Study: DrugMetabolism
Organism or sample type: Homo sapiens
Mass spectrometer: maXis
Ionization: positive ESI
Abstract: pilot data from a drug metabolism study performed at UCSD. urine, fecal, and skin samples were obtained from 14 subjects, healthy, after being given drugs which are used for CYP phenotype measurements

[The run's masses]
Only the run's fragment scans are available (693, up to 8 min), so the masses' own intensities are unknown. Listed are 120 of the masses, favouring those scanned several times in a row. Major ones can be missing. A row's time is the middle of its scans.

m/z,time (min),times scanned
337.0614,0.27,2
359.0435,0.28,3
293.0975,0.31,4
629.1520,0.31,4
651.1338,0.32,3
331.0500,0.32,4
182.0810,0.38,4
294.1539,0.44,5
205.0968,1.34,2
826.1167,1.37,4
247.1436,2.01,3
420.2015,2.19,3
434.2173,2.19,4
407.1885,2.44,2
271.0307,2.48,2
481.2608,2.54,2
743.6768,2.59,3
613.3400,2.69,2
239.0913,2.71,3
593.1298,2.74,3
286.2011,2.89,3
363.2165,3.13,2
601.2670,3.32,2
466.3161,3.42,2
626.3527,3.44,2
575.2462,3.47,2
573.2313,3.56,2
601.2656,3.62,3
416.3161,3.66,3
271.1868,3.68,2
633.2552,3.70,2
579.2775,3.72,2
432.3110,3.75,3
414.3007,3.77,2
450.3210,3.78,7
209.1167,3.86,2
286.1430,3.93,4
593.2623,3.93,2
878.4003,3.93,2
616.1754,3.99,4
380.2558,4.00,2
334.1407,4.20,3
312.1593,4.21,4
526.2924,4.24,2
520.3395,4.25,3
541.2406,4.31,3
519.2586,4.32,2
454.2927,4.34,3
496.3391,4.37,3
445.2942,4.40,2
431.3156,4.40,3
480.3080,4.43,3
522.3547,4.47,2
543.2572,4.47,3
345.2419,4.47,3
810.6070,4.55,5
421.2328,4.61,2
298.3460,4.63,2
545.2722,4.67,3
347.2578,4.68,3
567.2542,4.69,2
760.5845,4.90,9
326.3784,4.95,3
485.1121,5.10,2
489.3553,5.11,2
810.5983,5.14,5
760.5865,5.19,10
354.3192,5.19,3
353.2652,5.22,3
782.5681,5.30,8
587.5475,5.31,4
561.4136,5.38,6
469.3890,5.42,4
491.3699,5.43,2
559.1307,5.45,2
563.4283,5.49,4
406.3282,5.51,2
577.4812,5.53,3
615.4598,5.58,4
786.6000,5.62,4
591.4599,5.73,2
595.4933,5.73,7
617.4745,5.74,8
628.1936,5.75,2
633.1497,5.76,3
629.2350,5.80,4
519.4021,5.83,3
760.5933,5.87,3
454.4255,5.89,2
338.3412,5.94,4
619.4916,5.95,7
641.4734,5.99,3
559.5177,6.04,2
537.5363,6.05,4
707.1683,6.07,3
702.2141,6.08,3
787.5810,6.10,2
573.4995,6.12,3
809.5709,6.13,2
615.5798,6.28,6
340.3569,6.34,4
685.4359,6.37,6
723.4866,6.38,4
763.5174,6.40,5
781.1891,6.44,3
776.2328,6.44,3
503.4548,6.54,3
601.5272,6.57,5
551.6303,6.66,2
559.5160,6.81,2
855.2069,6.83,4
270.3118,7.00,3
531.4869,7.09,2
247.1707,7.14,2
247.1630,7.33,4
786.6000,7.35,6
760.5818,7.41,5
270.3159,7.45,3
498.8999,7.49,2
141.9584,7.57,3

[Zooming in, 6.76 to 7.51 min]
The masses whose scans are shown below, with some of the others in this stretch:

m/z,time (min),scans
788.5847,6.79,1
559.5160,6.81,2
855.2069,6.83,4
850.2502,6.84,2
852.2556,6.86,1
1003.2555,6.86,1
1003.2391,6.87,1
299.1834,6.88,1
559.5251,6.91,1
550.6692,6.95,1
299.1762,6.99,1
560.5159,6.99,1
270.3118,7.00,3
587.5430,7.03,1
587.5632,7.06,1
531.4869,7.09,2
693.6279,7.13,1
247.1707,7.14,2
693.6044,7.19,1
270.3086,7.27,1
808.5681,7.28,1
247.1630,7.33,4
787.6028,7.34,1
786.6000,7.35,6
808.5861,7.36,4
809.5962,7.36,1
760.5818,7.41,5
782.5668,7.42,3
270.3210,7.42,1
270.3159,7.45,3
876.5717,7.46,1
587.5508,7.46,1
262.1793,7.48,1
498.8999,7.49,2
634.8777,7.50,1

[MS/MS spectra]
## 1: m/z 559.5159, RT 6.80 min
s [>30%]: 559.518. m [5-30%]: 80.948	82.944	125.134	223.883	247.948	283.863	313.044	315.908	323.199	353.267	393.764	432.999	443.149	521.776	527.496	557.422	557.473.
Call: Ion formula C34H68N2NaO2+; adduct and structure open. Another ion of the same compound would help confirm this.

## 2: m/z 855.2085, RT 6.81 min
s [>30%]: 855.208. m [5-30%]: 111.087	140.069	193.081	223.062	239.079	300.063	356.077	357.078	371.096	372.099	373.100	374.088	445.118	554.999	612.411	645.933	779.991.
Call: Ion formula probably C42H40NaO18+. This scan alone may not settle the call.

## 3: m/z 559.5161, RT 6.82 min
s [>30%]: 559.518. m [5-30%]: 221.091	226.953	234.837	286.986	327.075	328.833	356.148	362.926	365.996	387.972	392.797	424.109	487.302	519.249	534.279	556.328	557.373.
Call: Ion formula C34H68N2NaO2+; adduct and structure open. Another ion of the same compound would help confirm this.

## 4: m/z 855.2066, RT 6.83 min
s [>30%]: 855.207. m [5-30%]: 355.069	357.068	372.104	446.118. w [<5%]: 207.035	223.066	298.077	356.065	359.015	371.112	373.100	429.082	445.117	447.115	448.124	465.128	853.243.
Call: Reads as siloxane background ion. This scan alone may not settle the call. (p = 0.93)

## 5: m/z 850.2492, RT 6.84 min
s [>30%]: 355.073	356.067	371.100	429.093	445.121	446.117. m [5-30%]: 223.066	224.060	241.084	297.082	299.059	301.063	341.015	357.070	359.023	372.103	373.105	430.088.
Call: Reads as siloxane background ion. This scan alone may not settle the call. (p = 0.93)

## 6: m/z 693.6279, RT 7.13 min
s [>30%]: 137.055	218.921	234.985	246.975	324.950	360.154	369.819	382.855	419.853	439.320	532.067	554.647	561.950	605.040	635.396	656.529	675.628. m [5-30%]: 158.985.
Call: Reads as inorganic or metal-containing ion. (p = 0.65)

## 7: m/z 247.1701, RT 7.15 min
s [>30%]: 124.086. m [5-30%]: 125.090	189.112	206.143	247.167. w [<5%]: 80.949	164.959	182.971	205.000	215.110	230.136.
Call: Ion formula probably C16H23O2+. This scan alone may not settle the call. Some main peaks are unassigned, so the spectrum may be mixed.

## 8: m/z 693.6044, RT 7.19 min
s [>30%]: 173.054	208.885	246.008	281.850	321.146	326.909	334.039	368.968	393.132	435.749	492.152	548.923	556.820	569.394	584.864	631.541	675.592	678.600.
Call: Reads as inorganic or metal-containing ion. (p = 0.65)

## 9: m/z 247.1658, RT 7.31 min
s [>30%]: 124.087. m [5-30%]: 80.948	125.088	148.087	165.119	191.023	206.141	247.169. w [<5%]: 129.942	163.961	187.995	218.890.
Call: Ion formula probably C12H19N6+. This scan alone may not settle the call. (p = 0.90).
Peaks:
- 124.087 C6H10N3+
- 148.087 C8H10N3+ loss of C4H9N3

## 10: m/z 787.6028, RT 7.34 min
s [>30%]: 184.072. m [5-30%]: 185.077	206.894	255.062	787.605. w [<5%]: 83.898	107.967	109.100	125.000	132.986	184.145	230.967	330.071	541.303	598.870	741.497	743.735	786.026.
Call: Ion formula C44H85NO8P+; adduct and structure open. (p = 0.95) Class: Glycerophospholipids. The selected precursor is its M+1 isotope peak.

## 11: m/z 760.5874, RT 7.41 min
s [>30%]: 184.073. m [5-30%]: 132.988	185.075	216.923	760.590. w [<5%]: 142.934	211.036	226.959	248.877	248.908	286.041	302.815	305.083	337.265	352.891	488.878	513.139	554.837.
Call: Fragments are those of a phosphatidylcholine. Mass fits PC 34:1, C42H82NO8P, as [M+H]+. Sum composition; the individual chains are not resolved.
Peaks:
- 184.073 C5H15NO4P+
- 760.590 precursor

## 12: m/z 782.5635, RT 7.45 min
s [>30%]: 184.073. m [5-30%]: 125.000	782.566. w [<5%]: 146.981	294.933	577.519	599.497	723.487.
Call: Appears at about the same time as scan 11, and the two masses fit one molecule, C42H82NO8P, as [M+H]+ there and [M+Na]+ here. That would make the ion C42H82NNaO8P+.
Peaks:
- 146.981 C2H5NaO4P+
- 782.566 precursor

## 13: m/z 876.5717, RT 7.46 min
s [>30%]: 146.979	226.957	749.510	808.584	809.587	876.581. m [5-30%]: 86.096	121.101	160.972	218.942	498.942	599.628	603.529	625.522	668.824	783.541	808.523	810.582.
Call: Fragments with one fitting formula: 121.101 C9H13+, 86.096 C5H12N+.

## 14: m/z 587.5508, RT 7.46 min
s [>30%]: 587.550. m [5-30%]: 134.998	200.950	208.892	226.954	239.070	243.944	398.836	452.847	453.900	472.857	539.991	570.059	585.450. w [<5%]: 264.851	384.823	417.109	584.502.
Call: Reads as inorganic or metal-containing ion. (p = 0.65)

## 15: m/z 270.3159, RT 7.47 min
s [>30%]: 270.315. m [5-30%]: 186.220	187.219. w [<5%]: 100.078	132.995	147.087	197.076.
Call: Ion formula C18H40N+; adduct and structure open. This scan alone may not settle the call.

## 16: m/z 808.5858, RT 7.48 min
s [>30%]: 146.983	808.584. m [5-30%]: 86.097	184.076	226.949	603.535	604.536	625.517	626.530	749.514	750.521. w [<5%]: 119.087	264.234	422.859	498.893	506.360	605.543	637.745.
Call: Ion formula C44H84NNaO8P+; adduct and structure open. (p = 0.95). Class: Glycerophospholipids.
Peaks:
- 86.097 C5H12N+
- 146.983 C4H4O4P+
- 184.076 C12H10NO+
- 506.360 C26H53NO6P+
- 603.535 C39H71O4+
- 808.584 precursor

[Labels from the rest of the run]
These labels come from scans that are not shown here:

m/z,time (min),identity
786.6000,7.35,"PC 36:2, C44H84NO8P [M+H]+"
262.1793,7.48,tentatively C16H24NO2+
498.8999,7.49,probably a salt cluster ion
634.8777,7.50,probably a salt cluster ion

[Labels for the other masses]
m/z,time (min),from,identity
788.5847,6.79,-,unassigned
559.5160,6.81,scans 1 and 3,probably C34H68N2NaO2+
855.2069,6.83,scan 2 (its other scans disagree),tentatively C42H40NaO18+
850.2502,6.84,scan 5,probably a siloxane background ion
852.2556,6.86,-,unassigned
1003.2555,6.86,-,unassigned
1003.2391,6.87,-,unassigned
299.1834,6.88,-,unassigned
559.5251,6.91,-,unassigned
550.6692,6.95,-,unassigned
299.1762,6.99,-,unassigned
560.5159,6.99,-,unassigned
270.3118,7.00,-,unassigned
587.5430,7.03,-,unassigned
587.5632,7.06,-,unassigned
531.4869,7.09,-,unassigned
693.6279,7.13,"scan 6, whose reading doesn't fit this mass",unassigned
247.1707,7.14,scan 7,tentatively C16H23O2+ (the spectrum may be mixed)
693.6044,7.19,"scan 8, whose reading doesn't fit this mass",unassigned
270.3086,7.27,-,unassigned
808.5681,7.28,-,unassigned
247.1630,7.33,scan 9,tentatively C12H19N6+
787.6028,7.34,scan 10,perhaps an isotope peak of C44H85NO8P+
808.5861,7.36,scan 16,C44H84NNaO8P+
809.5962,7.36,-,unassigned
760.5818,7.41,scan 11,"PC 34:1, C42H82NO8P [M+H]+"
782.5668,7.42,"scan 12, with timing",probably [M+Na]+ of the molecule that gives 760.5818 (PC 34:1)
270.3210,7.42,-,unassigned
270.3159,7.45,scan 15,probably C18H40N+
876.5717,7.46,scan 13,unassigned
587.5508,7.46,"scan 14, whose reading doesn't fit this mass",unassigned

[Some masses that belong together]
- At 7.41 min, 2 masses probably come from one molecule, PC 34:1 (C42H82NO8P): 760.5818 [M+H]+ and 782.5668 [M+Na]+.